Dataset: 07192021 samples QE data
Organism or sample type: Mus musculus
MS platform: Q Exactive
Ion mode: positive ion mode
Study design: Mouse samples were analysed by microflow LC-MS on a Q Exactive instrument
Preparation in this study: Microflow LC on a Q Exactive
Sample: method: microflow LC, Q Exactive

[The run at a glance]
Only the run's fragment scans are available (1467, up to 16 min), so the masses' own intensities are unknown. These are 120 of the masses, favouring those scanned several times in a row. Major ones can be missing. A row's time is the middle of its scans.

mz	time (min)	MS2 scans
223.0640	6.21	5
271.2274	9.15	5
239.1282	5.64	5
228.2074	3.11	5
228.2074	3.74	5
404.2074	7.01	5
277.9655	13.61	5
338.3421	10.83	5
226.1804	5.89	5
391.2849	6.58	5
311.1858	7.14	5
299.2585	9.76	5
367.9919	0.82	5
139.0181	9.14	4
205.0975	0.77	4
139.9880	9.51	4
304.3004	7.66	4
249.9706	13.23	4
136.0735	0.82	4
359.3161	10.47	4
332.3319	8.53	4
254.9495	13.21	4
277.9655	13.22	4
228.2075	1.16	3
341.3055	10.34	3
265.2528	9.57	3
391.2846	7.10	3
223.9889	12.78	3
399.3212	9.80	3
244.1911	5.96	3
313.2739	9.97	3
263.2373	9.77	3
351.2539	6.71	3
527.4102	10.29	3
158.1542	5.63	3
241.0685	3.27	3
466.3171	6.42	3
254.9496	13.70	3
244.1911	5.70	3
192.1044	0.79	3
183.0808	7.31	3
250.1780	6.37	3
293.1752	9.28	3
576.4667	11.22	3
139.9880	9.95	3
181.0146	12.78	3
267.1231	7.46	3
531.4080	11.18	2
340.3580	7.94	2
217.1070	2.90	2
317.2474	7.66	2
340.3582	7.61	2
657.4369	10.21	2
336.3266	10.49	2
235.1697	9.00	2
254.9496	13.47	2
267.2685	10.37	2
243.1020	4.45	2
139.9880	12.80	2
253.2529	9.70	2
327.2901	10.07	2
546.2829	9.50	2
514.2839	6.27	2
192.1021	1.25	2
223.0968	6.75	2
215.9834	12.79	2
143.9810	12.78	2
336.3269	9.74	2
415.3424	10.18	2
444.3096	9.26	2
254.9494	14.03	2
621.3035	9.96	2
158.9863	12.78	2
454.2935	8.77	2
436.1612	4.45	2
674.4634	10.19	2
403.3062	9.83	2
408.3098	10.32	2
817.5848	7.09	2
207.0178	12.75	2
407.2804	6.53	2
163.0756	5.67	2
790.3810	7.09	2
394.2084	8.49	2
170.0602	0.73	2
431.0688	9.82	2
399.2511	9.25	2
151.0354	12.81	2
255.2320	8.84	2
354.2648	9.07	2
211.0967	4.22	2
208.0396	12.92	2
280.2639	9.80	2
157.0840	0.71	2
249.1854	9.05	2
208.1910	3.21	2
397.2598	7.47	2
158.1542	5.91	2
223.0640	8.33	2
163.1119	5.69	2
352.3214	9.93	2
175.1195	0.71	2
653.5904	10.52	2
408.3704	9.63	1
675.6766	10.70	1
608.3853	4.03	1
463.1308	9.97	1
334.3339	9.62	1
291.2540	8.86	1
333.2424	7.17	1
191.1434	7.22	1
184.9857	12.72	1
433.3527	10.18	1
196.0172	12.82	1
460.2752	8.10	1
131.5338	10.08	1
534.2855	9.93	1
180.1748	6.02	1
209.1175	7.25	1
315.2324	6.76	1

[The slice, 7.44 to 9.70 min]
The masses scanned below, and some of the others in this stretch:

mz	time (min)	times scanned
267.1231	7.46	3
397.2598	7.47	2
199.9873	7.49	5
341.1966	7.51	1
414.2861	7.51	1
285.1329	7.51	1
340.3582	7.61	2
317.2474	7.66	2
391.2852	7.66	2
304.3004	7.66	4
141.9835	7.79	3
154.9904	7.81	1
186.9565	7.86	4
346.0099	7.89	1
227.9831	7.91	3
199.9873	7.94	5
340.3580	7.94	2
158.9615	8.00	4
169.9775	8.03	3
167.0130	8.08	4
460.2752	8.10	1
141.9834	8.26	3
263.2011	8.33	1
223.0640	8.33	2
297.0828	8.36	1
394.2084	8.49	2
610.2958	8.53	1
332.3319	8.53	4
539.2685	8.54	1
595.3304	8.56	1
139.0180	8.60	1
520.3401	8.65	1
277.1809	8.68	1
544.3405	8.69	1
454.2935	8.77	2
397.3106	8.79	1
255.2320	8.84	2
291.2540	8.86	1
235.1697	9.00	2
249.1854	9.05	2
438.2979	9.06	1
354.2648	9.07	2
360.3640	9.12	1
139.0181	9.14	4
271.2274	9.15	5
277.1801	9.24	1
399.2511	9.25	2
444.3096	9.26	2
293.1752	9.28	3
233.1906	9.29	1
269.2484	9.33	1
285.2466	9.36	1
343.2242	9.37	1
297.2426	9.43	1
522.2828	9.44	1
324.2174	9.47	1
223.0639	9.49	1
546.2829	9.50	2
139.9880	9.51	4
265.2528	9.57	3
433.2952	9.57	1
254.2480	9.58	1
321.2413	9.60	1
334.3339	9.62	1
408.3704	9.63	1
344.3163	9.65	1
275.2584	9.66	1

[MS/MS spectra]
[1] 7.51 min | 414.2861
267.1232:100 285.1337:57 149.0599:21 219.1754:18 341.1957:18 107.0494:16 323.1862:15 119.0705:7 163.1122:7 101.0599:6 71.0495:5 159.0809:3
Composition C22H40NO6+; not identified further.
Peak assignments: 71.0495 C4H7O+; 101.0599 C5H9O2+; 107.0494 C7H7O+; 119.0705 C5H11O3+; 149.0599 C9H9O2+; 163.1122 C11H15O+; 219.1754 C15H23O+; 285.1337 C14H21O6+; 341.1957 C18H29O6+

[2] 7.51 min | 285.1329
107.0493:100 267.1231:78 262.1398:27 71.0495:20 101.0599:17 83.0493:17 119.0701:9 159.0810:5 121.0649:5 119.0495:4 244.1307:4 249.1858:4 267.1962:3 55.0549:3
Best ion formula, uncertain: C14H21O6+. A better scan would help confirm this.
Peak assignments: 71.0495 C4H7O+; 83.0493 C5H7O+; 101.0599 C5H9O2+; 107.0493 C7H7O+; 119.0495 C8H7O+; 119.0701 C5H11O3+; 121.0649 C8H9O+; 159.0810 C11H11O+; 267.1231 C14H19O5+

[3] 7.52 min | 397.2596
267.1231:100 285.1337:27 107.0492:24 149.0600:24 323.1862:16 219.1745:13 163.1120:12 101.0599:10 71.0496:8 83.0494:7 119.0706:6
[M+H]+ of C22H36O6, probably CC(C)(C)c1cc(CCC(=O)OCC(CO)(CO)CO)cc(C(C)(C)C)c1O. Likely class: Fatty Acyls.
Structure candidates for C22H36O6 [M+H]+, most likely first: CC(C)(C)c1cc(CCC(=O)OCC(CO)(CO)CO)cc(C(C)(C)C)c1O, p=71%; CC(C)(C)c1cc(CCC(=O)C(O)C(CO)(CO)CO)cc(C(C)(C)C)c1O, p=3%; not listed, p=26%
Peak assignments: 71.0496 C4H7O+; 83.0494 C5H7O+; 101.0599 C5H9O2+; 107.0492 C7H7O+ hydroxybenzyl; 119.0706 C5H11O3+ (*CC(CO)(CO)CO); 149.0600 C9H9O2+; 163.1120 C11H15O+; 219.1745 C15H23O+ (*Cc1cc(C(C)(C)C)c(O)c(C(C)(C)C)c1); 267.1231 C14H19O5+; 285.1337 C14H21O6+; 323.1862 C18H27O5+

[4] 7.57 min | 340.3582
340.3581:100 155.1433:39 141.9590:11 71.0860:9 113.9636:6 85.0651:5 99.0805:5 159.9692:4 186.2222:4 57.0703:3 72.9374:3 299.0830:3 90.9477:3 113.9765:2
Composition C22H46NO+; not identified further. A better scan would help confirm this.
Peak assignments: 57.0703 C4H9+; 71.0860 C5H11+; 85.0651 C5H9O+; 99.0805 C6H11O+; 155.1433 C10H19O+; 186.2222 C12H28N+; 340.3581 C22H46NO+ (precursor)

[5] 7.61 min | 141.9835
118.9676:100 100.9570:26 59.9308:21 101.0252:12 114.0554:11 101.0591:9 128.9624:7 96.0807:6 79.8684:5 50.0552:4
No formula scored well. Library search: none.

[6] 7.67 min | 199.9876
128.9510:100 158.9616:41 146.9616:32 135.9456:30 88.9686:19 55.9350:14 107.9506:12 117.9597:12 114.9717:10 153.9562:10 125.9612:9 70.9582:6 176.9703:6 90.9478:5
Reads as inorganic or metal-containing ion.

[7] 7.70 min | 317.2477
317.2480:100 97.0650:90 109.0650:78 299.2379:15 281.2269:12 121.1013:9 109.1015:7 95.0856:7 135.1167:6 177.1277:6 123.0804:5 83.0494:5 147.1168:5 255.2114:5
Tentatively 20-hydroxypregn-4-en-3-one, CC(O)C1CCC2C3CCC4=CC(=O)CCC4(C)C3CCC12C (C21H32O2, [M+H]+). Likely class: Steroids and steroid derivatives.
Structure candidates for C21H32O2 [M+H]+, most likely first: 20-hydroxypregn-4-en-3-one, CC(O)C1CCC2C3CCC4=CC(=O)CCC4(C)C3CCC12C, p=56%; Calusterone, CC1CC2=CC(=O)CCC2(C)C2CCC3(C)C(CCC3(C)O)C12, p=7%; CC1CC2=CC(=O)CCC2(C)C2CCC3(C)C(O)CCC3C12C, p=4%; not listed, p=33%
Peak assignments: 83.0494 C5H7O+; 95.0856 C7H11+; 97.0650 C6H9O+; 109.0650 C7H9O+; 109.1015 C8H13+; 121.1013 C9H13+; 123.0804 C8H11O+; 135.1167 C10H15+; 147.1168 C11H15+; 177.1277 C12H17O+; 255.2114 C19H27+; 281.2269 C21H29+; 299.2379 C21H31O+; 317.2480 C21H33O2+ (precursor)

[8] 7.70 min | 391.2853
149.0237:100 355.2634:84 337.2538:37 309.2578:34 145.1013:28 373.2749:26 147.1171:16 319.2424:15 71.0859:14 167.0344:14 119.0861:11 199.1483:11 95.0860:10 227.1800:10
Likely 12-Ketolithocholic acid, CC(CCC(=O)O)C1CCC2C3CCC4CC(O)CCC4(C)C3CC(=O)C12C or a close isomer (C24H38O4, [M+H]+). Likely class: Steroids and steroid derivatives.
Structure candidates for C24H38O4 [M+H]+, most likely first: 12-Ketolithocholic acid, CC(CCC(=O)O)C1CCC2C3CCC4CC(O)CCC4(C)C3CC(=O)C12C, p=29%; 3beta-Hydroxy-11-oxo-5beta-cholan-24-oic Acid, CC(CCC(=O)O)C1CCC2C3CCC4CC(O)CCC4(C)C3C(=O)CC12C, p=12%; 3alpha,7beta-Dihydroxy-5beta-chol-22-en-24-oic Acid, CC(C=CC(=O)O)C1CCC2C3C(O)CC4CC(O)CCC4(C)C3CCC12C, p=6%; 7beta-Hydroxy-12-oxo-5beta-cholan-24-oic Acid, CC(CCC(=O)O)C1CCC2C3C(O)CC4CCCCC4(C)C3CC(=O)C12C, p=5%; not listed, p=48%
Peak assignments: 71.0859 C5H11+; 95.0860 C7H11+; 119.0861 C9H11+; 145.1013 C11H13+; 147.1171 C11H15+; 149.0237 C8H5O3+; 167.0344 C8H7O4+; 199.1483 C15H19+; 227.1800 C17H23+; 309.2578 C23H33+; 319.2424 C24H31+; 337.2538 C24H33O+; 355.2634 C24H35O2+; 373.2749 C24H37O3+

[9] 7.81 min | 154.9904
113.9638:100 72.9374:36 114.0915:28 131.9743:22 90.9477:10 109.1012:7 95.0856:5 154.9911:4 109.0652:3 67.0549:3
Likely iron adduct ion: FeC4H7N2O+.

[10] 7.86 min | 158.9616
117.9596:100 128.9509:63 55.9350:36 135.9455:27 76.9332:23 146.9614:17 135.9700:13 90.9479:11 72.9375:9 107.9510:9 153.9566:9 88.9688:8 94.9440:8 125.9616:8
Reads as salt cluster ion.

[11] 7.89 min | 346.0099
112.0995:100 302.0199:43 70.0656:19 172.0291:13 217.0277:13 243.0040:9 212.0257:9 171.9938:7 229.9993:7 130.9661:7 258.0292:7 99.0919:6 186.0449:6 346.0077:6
Mass differences fit CO2 to 302.0199. No formula scored well. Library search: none.

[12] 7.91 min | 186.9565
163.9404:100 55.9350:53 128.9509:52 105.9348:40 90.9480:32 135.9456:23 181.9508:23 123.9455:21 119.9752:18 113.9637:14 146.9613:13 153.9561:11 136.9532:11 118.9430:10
Reads as inorganic or metal-containing ion.

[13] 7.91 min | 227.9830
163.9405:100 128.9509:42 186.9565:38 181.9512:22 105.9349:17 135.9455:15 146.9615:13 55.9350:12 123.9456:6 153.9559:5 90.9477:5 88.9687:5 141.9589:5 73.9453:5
Reads as inorganic or metal-containing ion.

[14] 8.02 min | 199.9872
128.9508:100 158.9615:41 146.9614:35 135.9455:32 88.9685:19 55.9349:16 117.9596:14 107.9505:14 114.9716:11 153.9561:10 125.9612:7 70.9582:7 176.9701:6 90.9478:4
Reads as inorganic or metal-containing ion.

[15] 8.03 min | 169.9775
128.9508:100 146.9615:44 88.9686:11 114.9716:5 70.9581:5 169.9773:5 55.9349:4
Reads as inorganic or metal-containing ion.

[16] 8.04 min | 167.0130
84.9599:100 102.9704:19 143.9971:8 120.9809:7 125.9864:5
Reads as inorganic or metal-containing ion.

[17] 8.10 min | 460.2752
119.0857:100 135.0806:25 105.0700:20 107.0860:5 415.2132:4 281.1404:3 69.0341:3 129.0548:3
Candidate ion formulas, none certain: C19H42NO11+ 0.48. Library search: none.

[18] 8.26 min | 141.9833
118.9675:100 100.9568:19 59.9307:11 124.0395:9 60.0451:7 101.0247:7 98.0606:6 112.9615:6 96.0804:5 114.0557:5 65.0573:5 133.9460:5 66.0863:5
No formula scored well. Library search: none.

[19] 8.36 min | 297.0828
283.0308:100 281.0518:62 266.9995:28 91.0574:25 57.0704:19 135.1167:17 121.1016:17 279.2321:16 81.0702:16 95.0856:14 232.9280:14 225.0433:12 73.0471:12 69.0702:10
Reads as metal adduct ion.

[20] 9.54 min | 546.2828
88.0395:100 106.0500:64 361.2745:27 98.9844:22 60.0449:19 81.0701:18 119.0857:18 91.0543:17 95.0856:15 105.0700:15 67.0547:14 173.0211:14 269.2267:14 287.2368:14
Tentatively the lipid LPS 20:4 (C26H44NO9P, [M+H]+).
Peak assignments: 60.0449 C2H6NO+; 67.0547 C5H7+; 81.0701 C6H9+; 88.0395 C3H6NO2+; 91.0543 C7H7+; 95.0856 C7H11+; 98.9844 H4O4P+; 105.0700 C8H9+; 106.0500 C3H8NO3+; 119.0857 C9H11+; 173.0211 C3H10O6P+; 269.2267 C20H29+; 287.2368 C20H31O+; 361.2745 C23H37O3+

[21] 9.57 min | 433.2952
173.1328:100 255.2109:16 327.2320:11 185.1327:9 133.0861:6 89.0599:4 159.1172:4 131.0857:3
Tentatively CC(C)c1ccc2c(c1)CCC1C(C)(C(=O)OCCOCCOCCO)CCCC21C (C26H40O5, [M+H]+). Likely class: Prenol lipids.
Structure candidates for C26H40O5 [M+H]+, most likely first: CC(C)c1ccc2c(c1)CCC1C(C)(C(=O)OCCOCCOCCO)CCCC21C, p=69%; not listed, p=31%
Peak assignments: 159.1172 C12H15+; 173.1328 C13H17+; 185.1327 C14H17+; 255.2109 C19H27+; 327.2320 C22H31O2+

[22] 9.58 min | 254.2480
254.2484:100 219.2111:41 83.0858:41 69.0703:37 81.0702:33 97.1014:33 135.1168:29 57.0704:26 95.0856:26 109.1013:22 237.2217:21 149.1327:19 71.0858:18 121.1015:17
Likely formula C16H31NO ([M+H]+, ion C16H32NO+). Likely class: Fatty Acyls.
Peak assignments: 57.0704 C4H9+; 69.0703 C5H9+; 71.0858 C5H11+; 81.0702 C6H9+; 83.0858 C6H11+; 95.0856 C7H11+; 97.1014 C7H13+; 109.1013 C8H13+; 121.1015 C9H13+; 135.1168 C10H15+; 219.2111 C16H27+; 237.2217 C16H29O+; 254.2484 C16H32NO+ (precursor)

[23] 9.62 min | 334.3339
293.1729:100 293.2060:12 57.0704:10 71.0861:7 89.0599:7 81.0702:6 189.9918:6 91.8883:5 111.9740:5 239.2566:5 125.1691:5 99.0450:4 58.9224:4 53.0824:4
No formula scored well. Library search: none.

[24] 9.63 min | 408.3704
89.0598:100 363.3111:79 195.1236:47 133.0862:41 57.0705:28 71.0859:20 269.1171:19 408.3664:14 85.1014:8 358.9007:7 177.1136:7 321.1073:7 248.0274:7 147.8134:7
Tentatively 2-[2-[2-(2-tetradecoxyethoxy)ethoxy]ethoxy]ethanol, CCCCCCCCCCCCCCOCCOCCOCCOCCO or a related isomer (C22H46O5, [M+NH4]+). Likely class: Organooxygen compounds.
Peak assignments: 57.0705 C4H9+; 71.0859 C5H11+; 85.1014 C6H13+; 195.1236 C8H19O5+; 363.3111 C20H43O5+; 408.3664 C22H50NO5+ (precursor)

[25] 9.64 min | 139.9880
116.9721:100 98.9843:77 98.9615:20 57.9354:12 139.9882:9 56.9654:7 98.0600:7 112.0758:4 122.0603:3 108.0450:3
Reads as inorganic or metal-containing ion.

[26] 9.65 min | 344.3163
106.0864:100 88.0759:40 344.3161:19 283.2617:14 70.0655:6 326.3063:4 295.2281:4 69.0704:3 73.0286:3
Likely N,N-bis(2-hydroxyethyl)hexadecanamide, CCCCCCCCCCCCCCCC(=O)N(CCO)CCO or a close isomer (C20H41NO3, [M+H]+). Likely class: Fatty Acyls.
Peak assignments: 70.0655 C4H8N+; 88.0759 C4H10NO+; 106.0864 C4H12NO2+; 326.3063 C20H40NO2+; 344.3161 C20H42NO3+ (precursor)

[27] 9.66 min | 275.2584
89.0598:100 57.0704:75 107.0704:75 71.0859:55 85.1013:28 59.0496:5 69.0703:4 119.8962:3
Likely 2-(2-dodecoxyethoxy)ethanol, CCCCCCCCCCCCOCCOCCO or a close isomer (C16H34O3, [M+H]+). Likely class: Organooxygen compounds.
Peak assignments: 57.0704 C4H9+; 59.0496 C3H7O+; 69.0703 C5H9+; 71.0859 C5H11+; 85.1013 C6H13+; 107.0704 C4H11O3+

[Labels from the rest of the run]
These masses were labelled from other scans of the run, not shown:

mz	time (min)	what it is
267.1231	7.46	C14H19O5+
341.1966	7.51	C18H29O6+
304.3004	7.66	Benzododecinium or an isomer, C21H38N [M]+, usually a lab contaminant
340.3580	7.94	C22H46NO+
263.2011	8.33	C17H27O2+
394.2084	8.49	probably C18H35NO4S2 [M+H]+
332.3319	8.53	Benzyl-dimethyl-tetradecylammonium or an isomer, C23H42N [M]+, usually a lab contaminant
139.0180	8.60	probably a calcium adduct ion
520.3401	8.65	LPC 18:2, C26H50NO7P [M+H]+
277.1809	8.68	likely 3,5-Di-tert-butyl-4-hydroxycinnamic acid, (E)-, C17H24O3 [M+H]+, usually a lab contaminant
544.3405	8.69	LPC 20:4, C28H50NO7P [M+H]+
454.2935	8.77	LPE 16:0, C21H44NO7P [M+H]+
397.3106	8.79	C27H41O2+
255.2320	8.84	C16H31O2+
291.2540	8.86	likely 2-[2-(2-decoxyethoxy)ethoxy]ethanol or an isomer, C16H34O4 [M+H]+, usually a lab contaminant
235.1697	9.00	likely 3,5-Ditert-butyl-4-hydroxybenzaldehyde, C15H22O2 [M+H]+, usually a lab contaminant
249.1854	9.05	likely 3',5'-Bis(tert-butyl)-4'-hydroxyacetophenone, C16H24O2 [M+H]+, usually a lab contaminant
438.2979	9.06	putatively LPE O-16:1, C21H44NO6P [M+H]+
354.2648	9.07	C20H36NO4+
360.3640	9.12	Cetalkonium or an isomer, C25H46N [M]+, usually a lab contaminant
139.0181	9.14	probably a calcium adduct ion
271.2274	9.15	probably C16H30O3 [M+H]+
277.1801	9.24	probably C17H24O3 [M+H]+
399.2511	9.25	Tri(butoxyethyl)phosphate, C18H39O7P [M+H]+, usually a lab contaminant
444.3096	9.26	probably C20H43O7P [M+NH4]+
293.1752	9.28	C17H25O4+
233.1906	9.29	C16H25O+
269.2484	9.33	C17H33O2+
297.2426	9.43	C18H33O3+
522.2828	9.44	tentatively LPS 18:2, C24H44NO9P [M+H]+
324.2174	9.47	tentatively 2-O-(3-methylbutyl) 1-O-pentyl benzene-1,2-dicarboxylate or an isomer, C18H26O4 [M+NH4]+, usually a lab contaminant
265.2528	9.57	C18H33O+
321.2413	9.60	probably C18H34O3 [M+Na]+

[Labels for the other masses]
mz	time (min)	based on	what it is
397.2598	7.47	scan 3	likely CC(C)(C)c1cc(CCC(=O)OCC(CO)(CO)CO)cc(C(C)(C)C)c1O, C22H36O6 [M+H]+, usually a lab contaminant
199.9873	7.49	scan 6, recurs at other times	probably an inorganic or metal-containing ion (perhaps background, or a peak's tail)
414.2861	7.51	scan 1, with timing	probably [M+NH4]+ of the molecule that gives 397.2598 (C22H36O6), usually a lab contaminant
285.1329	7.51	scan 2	tentatively C14H21O6+
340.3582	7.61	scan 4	probably C22H46NO+
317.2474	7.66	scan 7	tentatively 20-hydroxypregn-4-en-3-one, C21H32O2 [M+H]+
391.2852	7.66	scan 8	likely 12-Ketolithocholic acid or an isomer, C24H38O4 [M+H]+
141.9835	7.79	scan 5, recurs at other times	not assigned (perhaps background, or a peak's tail)
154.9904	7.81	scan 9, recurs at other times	probably an iron adduct ion (perhaps background, or a peak's tail)
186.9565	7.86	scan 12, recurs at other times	probably an inorganic or metal-containing ion (perhaps background, or a peak's tail)
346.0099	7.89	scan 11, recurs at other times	not assigned (perhaps background, or a peak's tail)
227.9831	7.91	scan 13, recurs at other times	probably an inorganic or metal-containing ion (perhaps background, or a peak's tail)
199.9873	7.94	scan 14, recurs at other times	probably an inorganic or metal-containing ion (perhaps background, or a peak's tail)
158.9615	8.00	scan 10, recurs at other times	probably a salt cluster ion (perhaps background, or a peak's tail)
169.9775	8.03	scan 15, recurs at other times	probably an inorganic or metal-containing ion (perhaps background, or a peak's tail)
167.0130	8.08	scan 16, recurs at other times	probably an inorganic or metal-containing ion (perhaps background, or a peak's tail)
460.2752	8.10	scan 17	not assigned
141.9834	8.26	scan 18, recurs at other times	not assigned (perhaps background, or a peak's tail)
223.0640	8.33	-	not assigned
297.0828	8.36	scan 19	probably a metal adduct ion
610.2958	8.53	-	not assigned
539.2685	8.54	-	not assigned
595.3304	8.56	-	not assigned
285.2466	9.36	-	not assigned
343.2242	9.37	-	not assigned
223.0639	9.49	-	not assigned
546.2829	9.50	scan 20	tentatively LPS 20:4, C26H44NO9P [M+H]+
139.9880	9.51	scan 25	probably an inorganic or metal-containing ion
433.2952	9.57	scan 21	tentatively CC(C)c1ccc2c(c1)CCC1C(C)(C(=O)OCCOCCOCCO)CCCC21C, C26H40O5 [M+H]+, usually a lab contaminant
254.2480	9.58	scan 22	probably C16H31NO [M+H]+
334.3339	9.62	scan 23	not assigned
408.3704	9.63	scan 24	tentatively 2-[2-[2-(2-tetradecoxyethoxy)ethoxy]ethoxy]ethanol or an isomer, C22H46O5 [M+NH4]+, usually a lab contaminant
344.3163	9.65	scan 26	likely N,N-bis(2-hydroxyethyl)hexadecanamide or an isomer, C20H41NO3 [M+H]+, usually a lab contaminant
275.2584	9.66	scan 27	likely 2-(2-dodecoxyethoxy)ethanol or an isomer, C16H34O3 [M+H]+, usually a lab contaminant

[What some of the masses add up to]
- At 7.47 min, 2 masses probably come from one molecule, likely CC(C)(C)c1cc(CCC(=O)OCC(CO)(CO)CO)cc(C(C)(C)C)c1O (C22H36O6), usually a lab contaminant: 397.2598 [M+H]+ and 414.2861 [M+NH4]+.